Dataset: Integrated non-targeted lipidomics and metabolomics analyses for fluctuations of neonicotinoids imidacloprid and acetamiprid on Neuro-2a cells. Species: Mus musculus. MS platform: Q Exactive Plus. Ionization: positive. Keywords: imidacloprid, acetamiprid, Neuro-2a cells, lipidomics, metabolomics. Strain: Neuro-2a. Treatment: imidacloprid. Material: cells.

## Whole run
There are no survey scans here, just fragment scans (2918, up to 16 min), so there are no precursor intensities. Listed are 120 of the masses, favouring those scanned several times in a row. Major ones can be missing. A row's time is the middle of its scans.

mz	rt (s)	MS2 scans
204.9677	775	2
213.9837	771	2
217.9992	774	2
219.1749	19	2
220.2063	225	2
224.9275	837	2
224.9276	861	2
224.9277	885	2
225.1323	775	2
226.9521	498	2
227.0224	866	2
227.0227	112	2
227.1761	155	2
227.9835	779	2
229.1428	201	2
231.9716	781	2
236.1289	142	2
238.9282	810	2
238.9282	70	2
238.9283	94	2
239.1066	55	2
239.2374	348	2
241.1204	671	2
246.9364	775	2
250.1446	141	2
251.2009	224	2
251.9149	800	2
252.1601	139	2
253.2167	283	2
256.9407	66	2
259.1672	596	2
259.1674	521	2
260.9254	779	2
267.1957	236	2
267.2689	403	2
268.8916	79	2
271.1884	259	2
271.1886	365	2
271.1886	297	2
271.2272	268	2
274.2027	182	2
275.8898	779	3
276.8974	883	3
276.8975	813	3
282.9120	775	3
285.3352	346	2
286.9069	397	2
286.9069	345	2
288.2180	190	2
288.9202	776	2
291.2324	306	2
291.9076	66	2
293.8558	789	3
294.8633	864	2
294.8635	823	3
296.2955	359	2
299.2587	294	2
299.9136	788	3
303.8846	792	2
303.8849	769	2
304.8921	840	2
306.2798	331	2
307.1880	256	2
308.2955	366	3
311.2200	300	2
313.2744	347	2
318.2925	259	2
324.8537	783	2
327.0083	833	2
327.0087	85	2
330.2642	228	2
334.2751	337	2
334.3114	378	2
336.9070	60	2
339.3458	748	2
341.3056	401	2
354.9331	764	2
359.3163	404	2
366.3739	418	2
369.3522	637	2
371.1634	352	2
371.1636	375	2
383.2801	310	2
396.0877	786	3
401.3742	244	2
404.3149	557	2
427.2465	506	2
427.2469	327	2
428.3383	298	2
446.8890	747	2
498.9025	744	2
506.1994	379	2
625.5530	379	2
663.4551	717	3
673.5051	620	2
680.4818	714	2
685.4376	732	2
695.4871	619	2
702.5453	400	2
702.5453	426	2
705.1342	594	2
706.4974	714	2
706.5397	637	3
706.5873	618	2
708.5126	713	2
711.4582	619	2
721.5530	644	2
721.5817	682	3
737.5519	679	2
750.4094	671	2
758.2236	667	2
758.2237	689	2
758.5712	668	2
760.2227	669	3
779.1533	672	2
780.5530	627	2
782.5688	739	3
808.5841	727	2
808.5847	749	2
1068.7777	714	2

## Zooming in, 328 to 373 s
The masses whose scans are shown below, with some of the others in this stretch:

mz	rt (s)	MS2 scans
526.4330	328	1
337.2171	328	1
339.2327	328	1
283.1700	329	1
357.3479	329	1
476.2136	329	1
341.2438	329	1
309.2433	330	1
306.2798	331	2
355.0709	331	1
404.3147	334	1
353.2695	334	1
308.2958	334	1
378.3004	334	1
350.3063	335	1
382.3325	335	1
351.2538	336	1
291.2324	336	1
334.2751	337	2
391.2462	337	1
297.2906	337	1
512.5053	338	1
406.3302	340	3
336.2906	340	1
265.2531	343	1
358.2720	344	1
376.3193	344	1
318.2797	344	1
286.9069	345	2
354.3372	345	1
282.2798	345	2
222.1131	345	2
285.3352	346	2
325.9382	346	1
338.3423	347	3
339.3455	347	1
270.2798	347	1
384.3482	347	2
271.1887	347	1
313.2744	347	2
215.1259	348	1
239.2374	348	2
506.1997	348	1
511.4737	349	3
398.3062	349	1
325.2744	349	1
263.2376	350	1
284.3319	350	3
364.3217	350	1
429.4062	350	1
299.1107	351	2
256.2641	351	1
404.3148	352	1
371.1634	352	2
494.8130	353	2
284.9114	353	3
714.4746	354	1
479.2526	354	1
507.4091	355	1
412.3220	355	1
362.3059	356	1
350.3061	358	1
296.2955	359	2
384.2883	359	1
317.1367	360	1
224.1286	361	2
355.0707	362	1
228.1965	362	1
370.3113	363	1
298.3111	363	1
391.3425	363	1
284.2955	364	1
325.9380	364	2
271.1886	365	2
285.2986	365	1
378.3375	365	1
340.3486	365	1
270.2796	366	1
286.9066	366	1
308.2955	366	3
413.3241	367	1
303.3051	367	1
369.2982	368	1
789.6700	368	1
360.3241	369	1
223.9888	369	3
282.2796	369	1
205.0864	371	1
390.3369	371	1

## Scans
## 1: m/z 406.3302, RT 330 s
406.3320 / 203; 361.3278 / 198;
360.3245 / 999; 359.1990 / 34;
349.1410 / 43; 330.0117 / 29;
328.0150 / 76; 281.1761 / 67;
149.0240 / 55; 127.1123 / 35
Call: Composition C23H45NNaO3+; not identified further. This ion alone may not settle the call.
Peaks:
  m/z 360.3245 C22H43NNaO+ (CH2O2 lost)
  m/z 406.3320 C23H45NNaO3+ (precursor)

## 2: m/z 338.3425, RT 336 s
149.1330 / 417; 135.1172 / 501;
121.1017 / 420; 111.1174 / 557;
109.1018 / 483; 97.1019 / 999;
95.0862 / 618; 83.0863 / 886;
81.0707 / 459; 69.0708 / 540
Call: Composition C22H44NO+; not identified further. Likely class: Fatty Acyls.
Peaks:
  m/z 69.0708 C5H9+
  m/z 81.0707 C6H9+
  m/z 83.0863 C6H11+
  m/z 95.0862 C7H11+
  m/z 97.1019 C7H13+
  m/z 109.1018 C8H13+
  m/z 111.1174 C8H15+
  m/z 121.1017 C9H13+
  m/z 135.1172 C10H15+
  m/z 149.1330 C11H17+

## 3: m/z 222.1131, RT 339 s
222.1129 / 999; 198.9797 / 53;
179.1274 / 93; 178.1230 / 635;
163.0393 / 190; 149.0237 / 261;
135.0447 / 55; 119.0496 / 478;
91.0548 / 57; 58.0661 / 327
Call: Composition C12H16NO3+; not identified further.
Possible structures for C12H16NO3 [M]+ (probability):
  C[N+](C)(C)CC(=O)c1ccc(C(=O)O)cc1 (in silico), p=0.09
  C[N+](C)(C)C(C(=O)O)C(=O)c1ccccc1 (in silico), p=0.07
  none of these, p=0.84
Peaks:
  m/z 58.0661 C3H8N+
  m/z 91.0548 C7H7+
  m/z 119.0496 C8H7O+
  m/z 135.0447 C8H7O2+ (C4H9NO lost)
  m/z 149.0237 C8H5O3+ (C4H11N lost)
  m/z 163.0393 C9H7O3+ (C3H9N lost)
  m/z 178.1230 C11H16NO+ (CO2 lost)
  m/z 222.1129 C12H16NO3+ (precursor)

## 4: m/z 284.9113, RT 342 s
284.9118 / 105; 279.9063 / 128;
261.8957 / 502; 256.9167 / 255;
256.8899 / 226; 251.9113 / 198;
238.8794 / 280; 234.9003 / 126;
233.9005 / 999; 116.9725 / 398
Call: Reads as inorganic or metal-containing ion.

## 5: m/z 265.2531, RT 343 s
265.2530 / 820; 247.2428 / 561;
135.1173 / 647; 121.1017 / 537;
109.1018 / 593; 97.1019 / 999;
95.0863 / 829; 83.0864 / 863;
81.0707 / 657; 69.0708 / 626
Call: Composition C18H33O+; not identified further.
Peaks:
  m/z 69.0708 C5H9+
  m/z 81.0707 C6H9+
  m/z 83.0864 C6H11+
  m/z 95.0863 C7H11+
  m/z 97.1019 C7H13+
  m/z 109.1018 C8H13+
  m/z 121.1017 C9H13+
  m/z 135.1173 C10H15+
  m/z 247.2428 C18H31+ (H2O lost)
  m/z 265.2530 C18H33O+ (precursor)

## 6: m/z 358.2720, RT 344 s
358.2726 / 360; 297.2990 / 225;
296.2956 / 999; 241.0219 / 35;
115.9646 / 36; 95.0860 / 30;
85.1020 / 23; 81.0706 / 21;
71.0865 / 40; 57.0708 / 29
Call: Best ion formula, uncertain: C21H37NNaO2+. This ion alone may not settle the call. Some main peaks are unassigned, so the spectrum may be mixed.

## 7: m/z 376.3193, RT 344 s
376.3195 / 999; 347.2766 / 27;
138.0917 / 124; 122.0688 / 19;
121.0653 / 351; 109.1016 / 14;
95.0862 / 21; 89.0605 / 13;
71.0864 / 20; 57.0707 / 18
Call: Composition C22H43NNaO2+; not identified further. This ion alone may not settle the call.
Peaks:
  m/z 57.0707 C4H9+
  m/z 71.0864 C5H11+
  m/z 95.0862 C7H11+
  m/z 109.1016 C8H13+
  m/z 121.0653 C8H9O+
  m/z 138.0917 C8H12NO+
  m/z 376.3195 C22H43NNaO2+ (precursor)

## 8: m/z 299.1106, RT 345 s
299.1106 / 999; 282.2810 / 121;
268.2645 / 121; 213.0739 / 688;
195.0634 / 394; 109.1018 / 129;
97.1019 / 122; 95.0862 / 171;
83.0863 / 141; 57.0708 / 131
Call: Best ion formula, uncertain: C12H20NaO7+.
Peaks:
  m/z 57.0708 C4H9+
  m/z 83.0863 C6H11+
  m/z 95.0862 C7H11+
  m/z 97.1019 C7H13+
  m/z 109.1018 C8H13+
  m/z 195.0634 C8H12NaO4+
  m/z 213.0739 C8H14NaO5+ (C4H6O2 lost)
  m/z 299.1106 C12H20NaO7+ (precursor)

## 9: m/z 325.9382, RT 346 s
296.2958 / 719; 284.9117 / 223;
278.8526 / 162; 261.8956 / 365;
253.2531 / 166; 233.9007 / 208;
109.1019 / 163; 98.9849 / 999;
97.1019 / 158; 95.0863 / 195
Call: Reads as inorganic or metal-containing ion.

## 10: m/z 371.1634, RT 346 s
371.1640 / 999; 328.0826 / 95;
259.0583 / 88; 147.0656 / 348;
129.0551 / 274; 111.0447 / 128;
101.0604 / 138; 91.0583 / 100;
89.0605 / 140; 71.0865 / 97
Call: Probably not a sample metabolite as such: magnesium adduct ion, MgC12H29NO10+.

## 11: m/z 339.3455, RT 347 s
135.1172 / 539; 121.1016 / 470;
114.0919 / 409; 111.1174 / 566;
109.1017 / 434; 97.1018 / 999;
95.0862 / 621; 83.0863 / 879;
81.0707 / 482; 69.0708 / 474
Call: [M+H]+ of FA 22:1 amide, C22H43NO. What was isolated is the M+1 isotope of that ion.

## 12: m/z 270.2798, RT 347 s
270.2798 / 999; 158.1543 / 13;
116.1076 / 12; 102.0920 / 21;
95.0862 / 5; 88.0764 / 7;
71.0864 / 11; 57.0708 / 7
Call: C17H36NO+; most likely C17H35NO as [M+H]+. No structure assigned. This scan alone may not settle the call.
Peaks:
  m/z 57.0708 C4H9+
  m/z 71.0864 C5H11+
  m/z 88.0764 C4H10NO+
  m/z 95.0862 C7H11+
  m/z 102.0920 C5H12NO+
  m/z 116.1076 C6H14NO+
  m/z 158.1543 C9H20NO+
  m/z 270.2798 C17H36NO+ (precursor)

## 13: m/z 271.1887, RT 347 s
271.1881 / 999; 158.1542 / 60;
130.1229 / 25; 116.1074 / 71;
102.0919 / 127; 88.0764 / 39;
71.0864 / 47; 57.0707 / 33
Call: By mass alone: 71.0864 C5H11+, 57.0707 C4H9+.

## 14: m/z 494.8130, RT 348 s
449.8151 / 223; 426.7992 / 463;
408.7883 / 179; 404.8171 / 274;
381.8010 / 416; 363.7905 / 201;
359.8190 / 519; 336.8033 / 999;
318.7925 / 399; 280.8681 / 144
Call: Reads as inorganic or metal-containing ion.

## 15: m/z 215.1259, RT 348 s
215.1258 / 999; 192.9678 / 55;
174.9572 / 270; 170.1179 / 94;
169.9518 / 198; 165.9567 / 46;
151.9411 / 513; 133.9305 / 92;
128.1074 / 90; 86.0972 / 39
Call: Best ion formula, uncertain: C9H20NaO4+. The call may need more than this one scan.

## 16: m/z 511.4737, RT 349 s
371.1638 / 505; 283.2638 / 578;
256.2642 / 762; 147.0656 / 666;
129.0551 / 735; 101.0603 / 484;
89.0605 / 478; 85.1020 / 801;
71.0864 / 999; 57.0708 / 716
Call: Composition C32H63O4+; not identified further. Likely class: Fatty Acyls. This scan alone may not settle the call.
Peaks:
  m/z 57.0708 C4H9+
  m/z 71.0864 C5H11+
  m/z 85.1020 C6H13+
  m/z 101.0603 C5H9O2+
  m/z 129.0551 C6H9O3+
  m/z 147.0656 C6H11O4+
  m/z 283.2638 C18H35O2+

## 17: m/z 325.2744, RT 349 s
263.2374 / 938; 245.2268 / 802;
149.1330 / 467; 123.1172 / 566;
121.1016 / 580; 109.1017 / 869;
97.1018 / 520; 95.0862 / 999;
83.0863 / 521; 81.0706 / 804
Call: Likely the lipid FA 18:2 ester of ethylene glycol (C20H36O3, [M+H]+).
Peaks:
  m/z 81.0706 C6H9+
  m/z 83.0863 C6H11+
  m/z 95.0862 C7H11+
  m/z 97.1018 C7H13+
  m/z 109.1017 C8H13+
  m/z 121.1016 C9H13+
  m/z 123.1172 C9H15+
  m/z 149.1330 C11H17+
  m/z 245.2268 C18H29+
  m/z 263.2374 C18H31O+ (C2H6O2 lost)

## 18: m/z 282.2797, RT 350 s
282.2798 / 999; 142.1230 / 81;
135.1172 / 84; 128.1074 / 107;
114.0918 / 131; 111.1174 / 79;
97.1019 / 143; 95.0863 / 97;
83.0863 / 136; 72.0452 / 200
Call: Tentatively the lipid FA 16:1 amide of dimethylamine (C18H35NO, [M+H]+).
Peaks:
  m/z 72.0452 C3H6NO+
  m/z 83.0863 C6H11+
  m/z 95.0863 C7H11+
  m/z 97.1019 C7H13+
  m/z 111.1174 C8H15+
  m/z 114.0918 C6H12NO+
  m/z 128.1074 C7H14NO+
  m/z 135.1172 C10H15+
  m/z 142.1230 C8H16NO+
  m/z 282.2798 C18H36NO+ (precursor)

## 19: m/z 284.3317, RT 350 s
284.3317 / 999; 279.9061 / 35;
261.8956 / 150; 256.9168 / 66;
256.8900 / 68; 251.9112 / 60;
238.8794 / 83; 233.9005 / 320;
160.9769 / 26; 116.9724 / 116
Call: Reads as inorganic or metal-containing ion.

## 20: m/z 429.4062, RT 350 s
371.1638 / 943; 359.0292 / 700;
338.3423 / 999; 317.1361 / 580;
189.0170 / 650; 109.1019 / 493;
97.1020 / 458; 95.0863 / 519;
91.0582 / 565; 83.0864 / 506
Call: Best ion formula, uncertain: C25H53N2O3+. This scan alone may not settle the call.
Peaks:
  m/z 83.0864 C6H11+
  m/z 95.0863 C7H11+
  m/z 97.1020 C7H13+
  m/z 109.1019 C8H13+
  m/z 338.3423 C22H44NO+ (C3H9NO2 lost)

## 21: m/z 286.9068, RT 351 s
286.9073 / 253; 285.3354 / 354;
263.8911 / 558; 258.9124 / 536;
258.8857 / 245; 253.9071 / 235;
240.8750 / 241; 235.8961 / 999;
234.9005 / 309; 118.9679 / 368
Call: Reads as inorganic or metal-containing ion.

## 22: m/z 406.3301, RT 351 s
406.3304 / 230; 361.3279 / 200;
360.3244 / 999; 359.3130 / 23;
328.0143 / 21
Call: C23H45NNaO3+; most likely C23H45NO3 as [M+Na]+. No structure assigned.
Possible structures for C23H45NO3 [M+Na]+ (probability):
  Serinolamide A, CCCCCCCCCCCCCC=CCCC(=O)N(C)C(CO)COC, p=0.26
  11-(dodecanoylamino)undecanoic acid, CCCCCCCCCCCC(=O)NCCCCCCCCCCC(=O)O, p=0.04
  none of these, p=0.70
Peaks:
  m/z 360.3244 C22H43NNaO+ (CH2O2 lost)
  m/z 406.3304 C23H45NNaO3+ (precursor)

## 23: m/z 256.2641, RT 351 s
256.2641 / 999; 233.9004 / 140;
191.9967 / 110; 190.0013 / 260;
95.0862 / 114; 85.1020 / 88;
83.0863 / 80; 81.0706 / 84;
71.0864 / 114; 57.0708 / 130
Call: Composition C16H34NO+; not identified further.
Peaks:
  m/z 57.0708 C4H9+
  m/z 71.0864 C5H11+
  m/z 81.0706 C6H9+
  m/z 83.0863 C6H11+
  m/z 85.1020 C6H13+
  m/z 95.0862 C7H11+
  m/z 256.2641 C16H34NO+ (precursor)

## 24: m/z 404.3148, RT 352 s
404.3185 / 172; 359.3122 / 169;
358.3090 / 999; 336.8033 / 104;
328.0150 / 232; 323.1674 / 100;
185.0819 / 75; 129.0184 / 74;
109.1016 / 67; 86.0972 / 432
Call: By mass alone: 109.1016 C8H13+, 86.0972 C5H12N+. Possible markers: 86.0972 (leucine or isoleucine immonium).

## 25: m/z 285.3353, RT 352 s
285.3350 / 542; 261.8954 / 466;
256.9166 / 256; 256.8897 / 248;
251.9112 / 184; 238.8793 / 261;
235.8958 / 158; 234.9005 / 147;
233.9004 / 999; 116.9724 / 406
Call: Reads as inorganic or metal-containing ion.

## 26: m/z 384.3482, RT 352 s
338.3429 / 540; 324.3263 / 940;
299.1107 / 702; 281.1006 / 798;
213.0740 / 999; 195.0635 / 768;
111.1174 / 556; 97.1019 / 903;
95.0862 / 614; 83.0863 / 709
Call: Composition C23H46NO3+; not identified further.
Peaks:
  m/z 83.0863 C6H11+
  m/z 95.0862 C7H11+
  m/z 97.1019 C7H13+
  m/z 111.1174 C8H15+
  m/z 324.3263 C21H42NO+ (C2H4O2 lost)
  m/z 338.3429 C22H44NO+ (CH2O2 lost)

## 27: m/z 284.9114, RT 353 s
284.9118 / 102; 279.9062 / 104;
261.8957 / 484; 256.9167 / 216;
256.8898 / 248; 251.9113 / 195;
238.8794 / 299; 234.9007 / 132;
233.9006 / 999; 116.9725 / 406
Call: Reads as inorganic or metal-containing ion.

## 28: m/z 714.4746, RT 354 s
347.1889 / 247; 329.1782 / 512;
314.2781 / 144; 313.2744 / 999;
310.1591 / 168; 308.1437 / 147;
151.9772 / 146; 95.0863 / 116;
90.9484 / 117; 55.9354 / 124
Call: By mass alone: 95.0863 C7H11+.

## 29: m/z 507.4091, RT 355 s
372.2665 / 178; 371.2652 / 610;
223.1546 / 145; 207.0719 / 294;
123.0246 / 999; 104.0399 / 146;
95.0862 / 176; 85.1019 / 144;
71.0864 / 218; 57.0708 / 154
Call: By mass alone: 95.0862 C7H11+, 85.1019 C6H13+, 71.0864 C5H11+, 57.0708 C4H9+.

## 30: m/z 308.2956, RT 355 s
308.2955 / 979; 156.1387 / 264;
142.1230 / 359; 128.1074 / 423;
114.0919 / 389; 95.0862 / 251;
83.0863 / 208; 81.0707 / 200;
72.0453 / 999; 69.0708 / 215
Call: Tentatively the lipid FA 18:2 amide of dimethylamine (C20H37NO, [M+H]+).
Peaks:
  m/z 69.0708 C5H9+
  m/z 72.0453 C3H6NO+
  m/z 81.0707 C6H9+
  m/z 83.0863 C6H11+
  m/z 95.0862 C7H11+
  m/z 114.0919 C6H12NO+
  m/z 128.1074 C7H14NO+
  m/z 142.1230 C8H16NO+
  m/z 156.1387 C9H18NO+
  m/z 308.2955 C20H38NO+ (precursor)

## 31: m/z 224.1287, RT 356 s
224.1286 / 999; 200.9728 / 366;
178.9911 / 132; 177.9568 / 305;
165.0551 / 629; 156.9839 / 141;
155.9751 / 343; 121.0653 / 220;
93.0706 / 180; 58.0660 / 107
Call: Best ion formula, uncertain: C12H18NO3+.

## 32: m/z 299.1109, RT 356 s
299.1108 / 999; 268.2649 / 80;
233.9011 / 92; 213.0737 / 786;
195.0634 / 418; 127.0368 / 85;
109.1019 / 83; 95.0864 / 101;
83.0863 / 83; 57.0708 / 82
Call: Best ion formula, uncertain: C12H20NaO7+.
Peaks:
  m/z 57.0708 C4H9+
  m/z 83.0863 C6H11+
  m/z 95.0864 C7H11+
  m/z 109.1019 C8H13+
  m/z 127.0368 C4H8NaO3+
  m/z 195.0634 C8H12NaO4+
  m/z 213.0737 C8H14NaO5+ (C4H6O2 lost)
  m/z 299.1108 C12H20NaO7+ (precursor)

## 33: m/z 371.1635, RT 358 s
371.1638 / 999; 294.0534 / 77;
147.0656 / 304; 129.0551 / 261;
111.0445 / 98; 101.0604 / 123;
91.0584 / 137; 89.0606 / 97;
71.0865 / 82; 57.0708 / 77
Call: Probably not a sample metabolite as such: magnesium adduct ion, MgC12H29NO10+.

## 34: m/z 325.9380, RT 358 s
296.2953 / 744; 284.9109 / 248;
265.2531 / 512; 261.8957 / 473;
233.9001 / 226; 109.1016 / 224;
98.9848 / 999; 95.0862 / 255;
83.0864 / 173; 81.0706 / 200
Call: Reads as inorganic or metal-containing ion.

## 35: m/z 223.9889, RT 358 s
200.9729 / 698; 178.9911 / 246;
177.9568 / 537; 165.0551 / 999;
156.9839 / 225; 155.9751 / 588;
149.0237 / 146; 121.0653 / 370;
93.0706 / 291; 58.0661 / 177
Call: Reads as inorganic or metal-containing ion. This scan alone may not settle the call.

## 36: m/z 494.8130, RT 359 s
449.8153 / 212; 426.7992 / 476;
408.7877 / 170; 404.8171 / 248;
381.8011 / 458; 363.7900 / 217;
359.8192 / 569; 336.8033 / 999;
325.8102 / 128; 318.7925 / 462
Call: Reads as inorganic or metal-containing ion.

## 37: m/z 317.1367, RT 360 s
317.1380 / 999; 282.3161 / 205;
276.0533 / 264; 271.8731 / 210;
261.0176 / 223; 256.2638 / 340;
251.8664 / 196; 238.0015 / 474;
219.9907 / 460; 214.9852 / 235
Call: Not annotated.

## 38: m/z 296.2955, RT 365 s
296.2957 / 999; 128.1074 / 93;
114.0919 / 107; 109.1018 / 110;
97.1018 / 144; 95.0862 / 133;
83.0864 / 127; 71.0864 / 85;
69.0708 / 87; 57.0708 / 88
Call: Composition C19H38NO+; not identified further.
Peaks:
  m/z 57.0708 C4H9+
  m/z 69.0708 C5H9+
  m/z 71.0864 C5H11+
  m/z 83.0864 C6H11+
  m/z 95.0862 C7H11+
  m/z 97.1018 C7H13+
  m/z 109.1018 C8H13+
  m/z 114.0919 C6H12NO+
  m/z 128.1074 C7H14NO+
  m/z 296.2957 C19H38NO+ (precursor)

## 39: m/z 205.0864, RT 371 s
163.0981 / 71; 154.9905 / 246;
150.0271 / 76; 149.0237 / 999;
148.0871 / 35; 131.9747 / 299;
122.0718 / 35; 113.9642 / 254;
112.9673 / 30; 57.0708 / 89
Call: [M+H-H2O]+ of C12H14O4; a weak lead is Monobutyl phthalate, CCCCOC(=O)c1ccccc1C(=O)O or something close to it.
Possible structures for C12H14O4 [M+H-H2O]+ (probability):
  Monobutyl phthalate, CCCCOC(=O)c1ccccc1C(=O)O, p=0.33
  none of these, p=0.67
Peaks:
  m/z 57.0708 C4H9+
  m/z 149.0237 C8H5O3+ (C4H8 lost)

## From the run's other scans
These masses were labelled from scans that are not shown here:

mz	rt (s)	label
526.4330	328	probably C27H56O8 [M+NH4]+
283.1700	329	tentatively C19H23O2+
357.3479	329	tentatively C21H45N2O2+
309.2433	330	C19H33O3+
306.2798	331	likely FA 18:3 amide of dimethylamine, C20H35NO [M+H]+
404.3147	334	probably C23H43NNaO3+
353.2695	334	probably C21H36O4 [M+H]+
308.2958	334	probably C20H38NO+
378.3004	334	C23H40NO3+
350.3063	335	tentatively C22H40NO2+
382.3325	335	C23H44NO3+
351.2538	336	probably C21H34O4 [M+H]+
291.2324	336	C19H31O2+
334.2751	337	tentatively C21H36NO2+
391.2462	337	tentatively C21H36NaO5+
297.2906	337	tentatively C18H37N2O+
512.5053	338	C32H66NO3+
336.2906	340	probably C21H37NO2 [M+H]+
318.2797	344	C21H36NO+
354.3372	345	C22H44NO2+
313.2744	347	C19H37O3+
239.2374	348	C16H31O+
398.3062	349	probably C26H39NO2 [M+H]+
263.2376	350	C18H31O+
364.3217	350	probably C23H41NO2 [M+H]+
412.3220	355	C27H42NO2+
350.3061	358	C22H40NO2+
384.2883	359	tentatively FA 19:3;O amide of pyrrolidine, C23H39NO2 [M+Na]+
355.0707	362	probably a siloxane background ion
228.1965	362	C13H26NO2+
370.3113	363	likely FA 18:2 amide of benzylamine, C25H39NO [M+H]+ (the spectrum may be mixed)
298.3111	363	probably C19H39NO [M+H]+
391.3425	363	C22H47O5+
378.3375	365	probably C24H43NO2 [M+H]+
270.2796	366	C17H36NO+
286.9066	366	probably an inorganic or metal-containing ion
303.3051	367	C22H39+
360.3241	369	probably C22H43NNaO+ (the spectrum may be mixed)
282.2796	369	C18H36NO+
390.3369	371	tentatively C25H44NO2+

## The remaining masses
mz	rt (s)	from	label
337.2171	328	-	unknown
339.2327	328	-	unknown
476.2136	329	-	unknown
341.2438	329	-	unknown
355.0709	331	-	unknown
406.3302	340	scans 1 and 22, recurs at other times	probably C23H45NO3 [M+Na]+ (perhaps background, or a peak's tail)
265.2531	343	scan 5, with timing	probably [M+H-NH3]+ of the molecule that gives 282.2798 (tentatively FA 16:1 amide of dimethylamine)
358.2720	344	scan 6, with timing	probably [M+Na]+ of the molecule that gives 336.2906 (C21H37NO2)
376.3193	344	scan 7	probably C22H43NNaO2+
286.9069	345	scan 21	probably an inorganic or metal-containing ion
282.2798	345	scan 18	tentatively FA 16:1 amide of dimethylamine, C18H35NO [M+H]+
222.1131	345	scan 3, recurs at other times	C12H16NO3+ (perhaps background, or a peak's tail)
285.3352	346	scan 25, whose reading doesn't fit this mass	unknown
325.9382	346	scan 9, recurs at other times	probably an inorganic or metal-containing ion (perhaps background, or a peak's tail)
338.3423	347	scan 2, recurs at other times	C22H44NO+ (perhaps background, or a peak's tail)
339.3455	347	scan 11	perhaps an isotope peak of C22H44NO+
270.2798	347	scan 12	probably C17H35NO [M+H]+
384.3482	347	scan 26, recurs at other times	C23H46NO3+ (perhaps background, or a peak's tail)
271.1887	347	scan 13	unknown
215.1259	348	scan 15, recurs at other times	tentatively C9H20NaO4+ (perhaps background, or a peak's tail)
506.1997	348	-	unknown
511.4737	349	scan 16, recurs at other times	probably C32H63O4+ (perhaps background, or a peak's tail)
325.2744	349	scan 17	likely FA 18:2 ester of ethylene glycol, C20H36O3 [M+H]+
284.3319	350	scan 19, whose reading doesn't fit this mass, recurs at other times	unknown (perhaps background, or a peak's tail)
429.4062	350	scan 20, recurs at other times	tentatively C25H53N2O3+ (perhaps background, or a peak's tail)
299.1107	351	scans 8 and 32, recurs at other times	tentatively C12H20NaO7+ (perhaps background, or a peak's tail)
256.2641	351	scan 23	C16H34NO+
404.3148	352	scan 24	unknown
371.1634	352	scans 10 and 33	probably a magnesium adduct ion
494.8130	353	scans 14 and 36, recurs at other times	probably an inorganic or metal-containing ion (perhaps background, or a peak's tail)
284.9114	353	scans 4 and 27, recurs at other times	probably an inorganic or metal-containing ion (perhaps background, or a peak's tail)
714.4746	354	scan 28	unknown
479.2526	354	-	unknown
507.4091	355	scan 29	unknown
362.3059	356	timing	probably [M+H]+ of the molecule that gives 384.2883 (tentatively FA 19:3;O amide of pyrrolidine)
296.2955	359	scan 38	C19H38NO+
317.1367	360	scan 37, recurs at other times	unknown (perhaps background, or a peak's tail)
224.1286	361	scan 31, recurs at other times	tentatively C12H18NO3+ (perhaps background, or a peak's tail)
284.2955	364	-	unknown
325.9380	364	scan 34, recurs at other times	probably an inorganic or metal-containing ion (perhaps background, or a peak's tail)
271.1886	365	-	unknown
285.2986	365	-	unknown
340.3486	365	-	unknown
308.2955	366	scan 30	tentatively FA 18:2 amide of dimethylamine, C20H37NO [M+H]+
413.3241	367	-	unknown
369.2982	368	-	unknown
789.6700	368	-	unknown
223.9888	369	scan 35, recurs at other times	probably an inorganic or metal-containing ion (perhaps background, or a peak's tail)
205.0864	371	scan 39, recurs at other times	tentatively Monobutyl phthalate or an isomer, C12H14O4 [M+H-H2O]+, usually a lab contaminant (perhaps background, or a peak's tail)

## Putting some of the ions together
- At 340 s, 2 masses probably come from one molecule, C21H37NO2: 336.2906 [M+H]+ and 358.2720 [M+Na]+.
- At 345 s, 2 masses probably come from one molecule, tentatively FA 16:1 amide of dimethylamine (C18H35NO): 282.2798 [M+H]+ and 265.2531 [M+H-NH3]+.
- At 359 s, 2 masses probably come from one molecule, tentatively FA 19:3;O amide of pyrrolidine (C23H39NO2): 384.2883 [M+Na]+ and 362.3059 [M+H]+.